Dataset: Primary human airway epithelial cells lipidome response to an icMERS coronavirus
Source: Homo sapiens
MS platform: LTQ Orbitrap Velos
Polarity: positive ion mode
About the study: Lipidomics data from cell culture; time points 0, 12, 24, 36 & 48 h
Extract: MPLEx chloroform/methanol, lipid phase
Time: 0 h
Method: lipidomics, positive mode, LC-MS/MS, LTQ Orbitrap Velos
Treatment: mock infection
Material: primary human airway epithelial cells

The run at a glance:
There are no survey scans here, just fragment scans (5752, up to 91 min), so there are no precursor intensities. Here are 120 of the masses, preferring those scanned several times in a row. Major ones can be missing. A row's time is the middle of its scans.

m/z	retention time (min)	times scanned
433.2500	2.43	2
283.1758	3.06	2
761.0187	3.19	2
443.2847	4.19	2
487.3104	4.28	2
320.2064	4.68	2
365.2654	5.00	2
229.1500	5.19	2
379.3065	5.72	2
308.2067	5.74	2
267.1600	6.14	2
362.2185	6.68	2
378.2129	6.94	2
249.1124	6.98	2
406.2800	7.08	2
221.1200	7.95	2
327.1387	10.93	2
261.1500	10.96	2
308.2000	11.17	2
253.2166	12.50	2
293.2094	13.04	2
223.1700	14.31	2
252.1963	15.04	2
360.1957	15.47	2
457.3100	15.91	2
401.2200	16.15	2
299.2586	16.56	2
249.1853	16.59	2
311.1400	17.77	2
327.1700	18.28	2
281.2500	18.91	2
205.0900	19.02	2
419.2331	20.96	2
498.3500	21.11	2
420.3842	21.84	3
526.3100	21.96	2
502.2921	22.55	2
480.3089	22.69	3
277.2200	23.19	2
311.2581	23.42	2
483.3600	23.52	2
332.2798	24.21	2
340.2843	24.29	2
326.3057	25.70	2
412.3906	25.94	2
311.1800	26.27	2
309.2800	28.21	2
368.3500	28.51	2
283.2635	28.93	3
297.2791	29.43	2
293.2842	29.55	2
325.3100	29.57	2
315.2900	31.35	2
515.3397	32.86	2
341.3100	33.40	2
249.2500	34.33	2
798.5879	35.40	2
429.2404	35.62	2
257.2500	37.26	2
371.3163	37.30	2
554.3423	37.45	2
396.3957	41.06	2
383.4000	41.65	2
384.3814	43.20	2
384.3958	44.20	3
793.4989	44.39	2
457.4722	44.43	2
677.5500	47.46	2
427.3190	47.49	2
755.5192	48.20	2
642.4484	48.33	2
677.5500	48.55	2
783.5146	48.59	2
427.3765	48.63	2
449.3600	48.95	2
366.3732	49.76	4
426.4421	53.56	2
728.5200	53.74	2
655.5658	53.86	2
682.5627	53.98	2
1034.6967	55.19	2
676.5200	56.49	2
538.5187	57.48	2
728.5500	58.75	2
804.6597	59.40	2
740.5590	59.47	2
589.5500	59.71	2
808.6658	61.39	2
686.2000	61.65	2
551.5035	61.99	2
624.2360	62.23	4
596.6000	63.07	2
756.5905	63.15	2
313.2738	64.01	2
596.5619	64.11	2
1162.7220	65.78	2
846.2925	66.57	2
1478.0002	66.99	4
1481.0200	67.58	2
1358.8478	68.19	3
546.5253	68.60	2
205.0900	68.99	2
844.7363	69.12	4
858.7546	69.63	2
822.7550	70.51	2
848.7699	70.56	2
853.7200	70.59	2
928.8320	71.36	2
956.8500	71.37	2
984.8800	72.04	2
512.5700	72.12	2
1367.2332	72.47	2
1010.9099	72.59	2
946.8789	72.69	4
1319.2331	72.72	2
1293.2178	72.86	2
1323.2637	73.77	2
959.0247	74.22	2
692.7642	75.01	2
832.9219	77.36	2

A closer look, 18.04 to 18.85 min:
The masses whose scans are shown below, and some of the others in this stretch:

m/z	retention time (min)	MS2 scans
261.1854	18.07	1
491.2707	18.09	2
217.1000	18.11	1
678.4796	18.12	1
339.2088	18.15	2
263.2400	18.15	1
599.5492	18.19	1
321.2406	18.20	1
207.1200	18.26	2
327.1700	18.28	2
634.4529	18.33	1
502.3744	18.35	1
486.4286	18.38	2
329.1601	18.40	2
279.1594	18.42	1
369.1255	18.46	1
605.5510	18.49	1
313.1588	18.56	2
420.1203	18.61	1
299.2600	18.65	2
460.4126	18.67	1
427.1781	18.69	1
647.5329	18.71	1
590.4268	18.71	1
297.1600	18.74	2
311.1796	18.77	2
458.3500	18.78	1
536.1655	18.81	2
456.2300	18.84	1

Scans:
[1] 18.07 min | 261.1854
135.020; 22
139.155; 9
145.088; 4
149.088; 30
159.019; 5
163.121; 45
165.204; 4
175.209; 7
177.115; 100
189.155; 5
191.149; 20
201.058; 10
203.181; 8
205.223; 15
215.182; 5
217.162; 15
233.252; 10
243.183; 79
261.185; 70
Best ion formula, uncertain: C17H25O2+. This scan alone may not settle the call. Some main peaks are unassigned, so the spectrum may be mixed.

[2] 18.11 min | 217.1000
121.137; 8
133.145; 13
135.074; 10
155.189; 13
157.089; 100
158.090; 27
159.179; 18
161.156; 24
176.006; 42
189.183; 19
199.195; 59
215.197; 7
Best ion formula, uncertain: C17H13+. Possibly formed in the source. Some main peaks are unassigned, so the spectrum may be mixed.

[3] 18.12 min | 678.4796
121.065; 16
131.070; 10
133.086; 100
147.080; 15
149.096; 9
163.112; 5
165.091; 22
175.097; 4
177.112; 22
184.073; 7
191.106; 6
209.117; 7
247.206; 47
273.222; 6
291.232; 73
Tentatively CCCCCCCCCc1ccc(OCCOCCOCCOCCOCCOCCOCCOCCOCCOCCO)cc1 or a related isomer (C35H64O11, [M+NH4]+).
Fragment ions:
- 291.232 C19H31O2+
- 273.222 C19H29O+
- 247.206 C17H27O+
- 209.117 C12H17O3+
- 191.106 C12H15O2+
- 177.112 C8H17O4+
- 175.097 C8H15O4+
- 165.091 C10H13O2+
- 163.112 C11H15O+
- 149.096 C10H13O+
- 147.080 C10H11O+
- 133.086 C6H13O3+
- 131.070 C6H11O3+
- 121.065 C8H9O+
Ranked candidates for C35H64O11 [M+NH4]+:
- CCCCCCCCCc1ccc(OCCOCCOCCOCCOCCOCCOCCOCCOCCOCCO)cc1, p=19%
- CC(C)CC(C)CC(C)c1ccc(OCCOCCOCCOCCOCCOCCOCCOCCOCCOCCO)cc1, p=6%
- CCC(C)CCC(CC)c1ccc(OCCOCCOCCOCCOCCOCCOCCOCCOCCOCCO)cc1, p=6%
- CCCCCCC(C)(C)c1ccc(OCCOCCOCCOCCOCCOCCOCCOCCOCCOCCO)cc1, p=4%
- CC(C)CCCCCCc1ccc(OCCOCCOCCOCCOCCOCCOCCOCCOCCOCCO)cc1, p=3%
- none of these, p=62%

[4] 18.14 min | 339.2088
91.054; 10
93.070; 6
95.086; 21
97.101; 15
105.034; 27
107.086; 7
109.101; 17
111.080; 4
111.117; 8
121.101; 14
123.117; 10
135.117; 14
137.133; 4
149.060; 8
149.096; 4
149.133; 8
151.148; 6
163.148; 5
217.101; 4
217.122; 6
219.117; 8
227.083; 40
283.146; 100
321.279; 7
Mass differences fit C4H8 to 283.146. Fragments with one fitting formula: 151.148 C11H19+, 149.133 C11H17+, 135.117 C10H15+, 123.117 C9H15+, 121.101 C9H13+, 111.117 C8H15+, 109.101 C8H13+, 107.086 C8H11+, 97.101 C7H13+, 95.086 C7H11+, 93.070 C7H9+, 91.054 C7H7+.

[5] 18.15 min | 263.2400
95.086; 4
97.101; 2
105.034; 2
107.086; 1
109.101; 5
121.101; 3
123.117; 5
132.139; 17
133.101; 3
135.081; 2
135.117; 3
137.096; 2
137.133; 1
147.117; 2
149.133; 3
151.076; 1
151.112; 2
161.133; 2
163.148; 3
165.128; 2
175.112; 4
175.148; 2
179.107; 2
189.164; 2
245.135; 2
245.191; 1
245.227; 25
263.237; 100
No confident match or formula.

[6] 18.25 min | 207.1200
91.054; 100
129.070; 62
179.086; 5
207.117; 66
Formula candidates: C13H19S+, score 0.64. Assuming C13H19S+: assigned ions: 129.070 C10H9+, 91.054 C7H7+.

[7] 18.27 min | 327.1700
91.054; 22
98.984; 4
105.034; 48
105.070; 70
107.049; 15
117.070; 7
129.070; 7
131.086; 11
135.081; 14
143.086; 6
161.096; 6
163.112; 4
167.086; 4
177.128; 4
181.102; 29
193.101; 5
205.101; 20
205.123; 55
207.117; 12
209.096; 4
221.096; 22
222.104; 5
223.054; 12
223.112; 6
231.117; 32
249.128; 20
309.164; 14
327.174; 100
Fragments with one fitting formula: 143.086 C11H11+, 131.086 C10H11+, 129.070 C10H9+, 117.070 C9H9+, 105.070 C8H9+, 91.054 C7H7+.

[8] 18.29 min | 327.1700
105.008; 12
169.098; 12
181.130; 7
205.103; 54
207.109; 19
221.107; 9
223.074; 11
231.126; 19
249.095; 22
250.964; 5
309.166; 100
Ion C19H23N2O3+, likely [M+H]+ of C19H22N2O3; structure open. Some main peaks are unassigned, so the spectrum may be mixed.

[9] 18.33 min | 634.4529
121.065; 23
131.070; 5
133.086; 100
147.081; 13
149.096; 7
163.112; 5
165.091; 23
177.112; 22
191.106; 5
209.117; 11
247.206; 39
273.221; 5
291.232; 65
[M+NH4]+ of C33H60O10: Nonoxynol-9, CCCCCCCCCc1ccc(OCCOCCOCCOCCOCCOCCOCCOCCOCCO)cc1, or an isomer much like it. Likely class: Phenol ethers.
Fragment ions:
- 291.232 C19H31O2+
- 273.221 C19H29O+
- 247.206 C17H27O+
- 209.117 C12H17O3+
- 191.106 C12H15O2+
- 177.112 C8H17O4+
- 165.091 C10H13O2+
- 163.112 C11H15O+
- 149.096 C10H13O+
- 147.081 C10H11O+
- 133.086 C6H13O3+
- 131.070 C6H11O3+
- 121.065 C8H9O+
Ranked candidates for C33H60O10 [M+NH4]+:
- Nonoxynol-9, CCCCCCCCCc1ccc(OCCOCCOCCOCCOCCOCCOCCOCCOCCO)cc1, p=42%
- CCC(C)CC(C)(CC)c1ccc(OCCOCCOCCOCCOCCOCCOCCOCCOCCO)cc1, p=6%
- CCC(C)CCC(CC)c1ccc(OCCOCCOCCOCCOCCOCCOCCOCCOCCO)cc1, p=5%
- CCCCCCC(C)(C)c1ccc(OCCOCCOCCOCCOCCOCCOCCOCCOCCO)cc1, p=4%
- none of these, p=43%

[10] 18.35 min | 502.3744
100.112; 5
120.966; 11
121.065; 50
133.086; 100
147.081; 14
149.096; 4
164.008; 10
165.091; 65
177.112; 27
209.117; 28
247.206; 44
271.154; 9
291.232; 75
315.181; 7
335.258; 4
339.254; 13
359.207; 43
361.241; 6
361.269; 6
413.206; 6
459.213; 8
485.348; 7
Tentatively CCCCCCCCCc1ccc(OCCOCCOCCOCCOCCOCCO)cc1 or a related isomer (C27H48O7, [M+NH4]+). Likely class: Benzene and substituted derivatives.
Fragment ions:
- 485.348 C27H49O7+
- 359.207 C18H31O7+
- 339.254 C20H35O4+
- 315.181 C16H27O6+
- 271.154 C14H23O5+
- 247.206 C17H27O+
- 209.117 C12H17O3+
- 165.091 C10H13O2+
- 149.096 C10H13O+
- 147.081 C10H11O+
- 121.065 C8H9O+
Ranked candidates for C27H48O7 [M+NH4]+:
- CCCCCCCCCc1ccc(OCCOCCOCCOCCOCCOCCO)cc1, p=28%
- CCCCCCC(C)(C)c1ccc(OCCOCCOCCOCCOCCOCCO)cc1, p=28%
- CCC(C)CCC(CC)c1ccc(OCCOCCOCCOCCOCCOCCO)cc1, p=4%
- none of these, p=40%

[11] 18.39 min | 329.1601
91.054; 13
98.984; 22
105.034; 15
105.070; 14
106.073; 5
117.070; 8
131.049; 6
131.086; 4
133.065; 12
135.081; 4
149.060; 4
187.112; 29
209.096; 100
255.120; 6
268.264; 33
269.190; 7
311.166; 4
Best ion formula, uncertain: C16H25O7+. This spectrum alone may not be enough to confirm it.
Fragment ions:
- 209.096 C15H13O+
- 187.112 C13H15O+
- 149.060 C9H9O2+
- 135.081 C9H11O+
- 133.065 C9H9O+
- 131.086 C10H11+
- 131.049 C9H7O+
- 117.070 C9H9+
- 105.070 C8H9+
- 105.034 C7H5O+
- 91.054 C7H7+

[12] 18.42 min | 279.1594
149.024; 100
Ion C16H23O4+, likely [M+H]+ of C16H22O4; structure open.
Fragment ions:
- 149.024 C8H5O3+

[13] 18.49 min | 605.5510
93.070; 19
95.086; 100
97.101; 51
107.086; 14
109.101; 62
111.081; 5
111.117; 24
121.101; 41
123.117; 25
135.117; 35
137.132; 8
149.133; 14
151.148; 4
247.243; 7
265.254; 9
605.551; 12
Ion formula C39H73O4+; adduct and structure open. Likely class: Glycerolipids.
Fragment ions:
- 605.551 C39H73O4+ precursor
- 265.254 C18H33O+
- 247.243 C18H31+
- 151.148 C11H19+
- 149.133 C11H17+
- 137.132 C10H17+
- 135.117 C10H15+
- 123.117 C9H15+
- 121.101 C9H13+
- 111.117 C8H15+
- 111.081 C7H11O+
- 109.101 C8H13+
- 107.086 C8H11+
- 97.101 C7H13+
- 95.086 C7H11+
- 93.070 C7H9+

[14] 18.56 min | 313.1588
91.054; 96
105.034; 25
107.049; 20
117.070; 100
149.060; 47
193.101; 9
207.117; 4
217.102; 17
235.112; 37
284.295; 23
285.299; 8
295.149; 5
Ion C23H21O+, likely [M+H]+ of C23H20O; structure open.
Fragment ions:
- 295.149 C23H19+
- 235.112 C17H15O+
- 217.102 C17H13+
- 207.117 C16H15+
- 193.101 C15H13+
- 117.070 C9H9+
- 107.049 C7H7O+
- 105.034 C7H5O+
- 91.054 C7H7+

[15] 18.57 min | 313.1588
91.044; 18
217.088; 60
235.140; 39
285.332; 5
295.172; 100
Ion formula C23H21O+; adduct and structure open. This scan alone may not settle the call. Some main peaks are unassigned, so the spectrum may be mixed.

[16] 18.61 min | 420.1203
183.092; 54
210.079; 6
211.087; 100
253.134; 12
Formula candidates: C22H18N3O6+, score 0.08.

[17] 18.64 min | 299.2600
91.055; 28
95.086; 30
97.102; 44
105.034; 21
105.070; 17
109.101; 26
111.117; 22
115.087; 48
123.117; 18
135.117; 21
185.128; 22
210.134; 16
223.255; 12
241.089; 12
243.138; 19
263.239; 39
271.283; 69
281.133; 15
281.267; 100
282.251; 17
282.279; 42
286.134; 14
Mass differences fit 2 H2O to 263.239. Fragments with one fitting formula: 111.117 C8H15+, 97.102 C7H13+, 95.086 C7H11+, 91.055 C7H7+.

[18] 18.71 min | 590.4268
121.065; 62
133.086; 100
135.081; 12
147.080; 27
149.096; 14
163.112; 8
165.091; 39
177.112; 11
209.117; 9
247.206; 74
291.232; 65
Tentatively CCCCCCCCCc1ccc(OCCOCCOCCOCCOCCOCCOCCOCCO)cc1 or a related isomer (C31H56O9, [M+NH4]+).
Fragment ions:
- 291.232 C19H31O2+
- 247.206 C17H27O+
- 209.117 C12H17O3+
- 165.091 C10H13O2+
- 163.112 C11H15O+
- 149.096 C10H13O+
- 147.080 C10H11O+
- 135.081 C9H11O+
- 121.065 C8H9O+
Ranked candidates for C31H56O9 [M+NH4]+:
- CCCCCCCCCc1ccc(OCCOCCOCCOCCOCCOCCOCCOCCO)cc1, p=29%
- CCC(C)CCC(CC)c1ccc(OCCOCCOCCOCCOCCOCCOCCOCCO)cc1, p=4%
- CCCCCCC(C)(C)c1ccc(OCCOCCOCCOCCOCCOCCOCCOCCO)cc1, p=4%
- CCCCC(CCCC)c1ccc(OCCOCCOCCOCCOCCOCCOCCOCCO)cc1, p=3%
- none of these, p=60%

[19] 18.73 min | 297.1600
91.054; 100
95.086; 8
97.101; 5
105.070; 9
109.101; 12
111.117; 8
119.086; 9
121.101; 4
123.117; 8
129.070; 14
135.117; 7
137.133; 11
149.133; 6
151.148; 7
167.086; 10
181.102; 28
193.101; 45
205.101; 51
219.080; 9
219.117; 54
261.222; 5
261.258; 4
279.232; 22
Best ion formula, uncertain: C18H21N2O2+. This scan alone may not settle the call.
Fragment ions:
- 219.117 C17H15+
- 219.080 C16H11O+
- 205.101 C16H13+
- 193.101 C15H13+
- 181.102 C14H13+
- 167.086 C13H11+
- 149.133 C11H17+
- 137.133 C10H17+
- 135.117 C10H15+
- 129.070 C10H9+
- 123.117 C9H15+
- 121.101 C9H13+
- 119.086 C9H11+
- 111.117 C8H15+
- 109.101 C8H13+
- 105.070 C8H9+
- 97.101 C7H13+
- 95.086 C7H11+
- 91.054 C7H7+

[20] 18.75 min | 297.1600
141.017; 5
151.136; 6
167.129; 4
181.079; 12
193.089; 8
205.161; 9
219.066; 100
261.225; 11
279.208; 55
Best ion formula, uncertain: C18H21N2O2+.

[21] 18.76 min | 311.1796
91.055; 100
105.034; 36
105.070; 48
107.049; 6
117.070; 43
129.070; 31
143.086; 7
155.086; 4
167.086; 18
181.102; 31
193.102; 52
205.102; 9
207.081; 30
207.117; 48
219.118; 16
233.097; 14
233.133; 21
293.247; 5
Best ion formula, uncertain: C24H23+.
Fragment ions:
- 233.133 C18H17+
- 219.118 C17H15+
- 207.117 C16H15+
- 205.102 C16H13+
- 193.102 C15H13+
- 181.102 C14H13+
- 167.086 C13H11+
- 155.086 C12H11+
- 143.086 C11H11+
- 129.070 C10H9+
- 117.070 C9H9+
- 105.070 C8H9+
- 91.055 C7H7+

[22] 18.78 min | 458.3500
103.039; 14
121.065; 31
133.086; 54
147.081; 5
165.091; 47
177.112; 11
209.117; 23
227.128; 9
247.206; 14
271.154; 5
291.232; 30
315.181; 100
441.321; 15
Tentatively CCCCCCC(C)(C)c1ccc(OCCOCCOCCOCCOCCO)cc1 or a related isomer (C25H44O6, [M+NH4]+).
Fragment ions:
- 441.321 C25H45O6+
- 315.181 C16H27O6+
- 271.154 C14H23O5+
- 247.206 C17H27O+
- 227.128 C12H19O4+
- 209.117 C12H17O3+
- 165.091 C10H13O2+
- 147.081 C10H11O+
- 121.065 C8H9O+
- 103.039 C4H7O3+
Ranked candidates for C25H44O6 [M+NH4]+:
- CCCCCCC(C)(C)c1ccc(OCCOCCOCCOCCOCCO)cc1, p=42%
- CCCCCCCCCc1ccc(OCCOCCOCCOCCOCCO)cc1, p=11%
- CCCCCC(C)(CC)c1ccc(OCCOCCOCCOCCOCCO)cc1, p=4%
- CCC(C)CCC(CC)c1ccc(OCCOCCOCCOCCOCCO)cc1, p=4%
- none of these, p=39%

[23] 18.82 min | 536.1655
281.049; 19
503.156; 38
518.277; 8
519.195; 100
Reads as siloxane background ion. This scan alone may not settle the call.

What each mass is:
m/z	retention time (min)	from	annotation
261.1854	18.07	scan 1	tentatively C17H25O2+ (the spectrum may be mixed)
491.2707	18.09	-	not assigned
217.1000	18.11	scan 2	tentatively C17H13+ (the spectrum may be mixed)
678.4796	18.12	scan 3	tentatively CCCCCCCCCc1ccc(OCCOCCOCCOCCOCCOCCOCCOCCOCCOCCO)cc1 or an isomer, C35H64O11 [M+NH4]+, usually a lab contaminant
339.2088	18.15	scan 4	not assigned
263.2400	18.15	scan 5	not assigned
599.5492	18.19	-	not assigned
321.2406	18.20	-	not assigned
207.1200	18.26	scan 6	not assigned
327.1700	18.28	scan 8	probably C19H22N2O3 [M+H]+ (the spectrum may be mixed)
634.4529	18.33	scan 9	Nonoxynol-9 or an isomer, C33H60O10 [M+NH4]+, usually a lab contaminant
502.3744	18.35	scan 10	tentatively CCCCCCCCCc1ccc(OCCOCCOCCOCCOCCOCCO)cc1 or an isomer, C27H48O7 [M+NH4]+, usually a lab contaminant
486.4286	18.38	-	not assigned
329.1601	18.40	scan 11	tentatively C16H25O7+
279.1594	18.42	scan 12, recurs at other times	probably C16H22O4 [M+H]+ (perhaps background, or a peak's tail)
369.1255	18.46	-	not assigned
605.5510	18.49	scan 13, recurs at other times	C39H73O4+ (perhaps background, or a peak's tail)
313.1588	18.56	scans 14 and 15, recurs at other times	probably C23H20O [M+H]+ (perhaps background, or a peak's tail)
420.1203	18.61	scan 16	not assigned
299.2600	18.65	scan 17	not assigned
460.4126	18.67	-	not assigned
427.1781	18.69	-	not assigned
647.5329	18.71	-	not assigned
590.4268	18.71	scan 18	tentatively CCCCCCCCCc1ccc(OCCOCCOCCOCCOCCOCCOCCOCCO)cc1 or an isomer, C31H56O9 [M+NH4]+, usually a lab contaminant
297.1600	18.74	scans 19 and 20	tentatively C18H21N2O2+
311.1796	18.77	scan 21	tentatively C24H23+
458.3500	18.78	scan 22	tentatively CCCCCCC(C)(C)c1ccc(OCCOCCOCCOCCOCCO)cc1 or an isomer, C25H44O6 [M+NH4]+, usually a lab contaminant
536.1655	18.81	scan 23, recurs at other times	probably a siloxane background ion (perhaps background, or a peak's tail)
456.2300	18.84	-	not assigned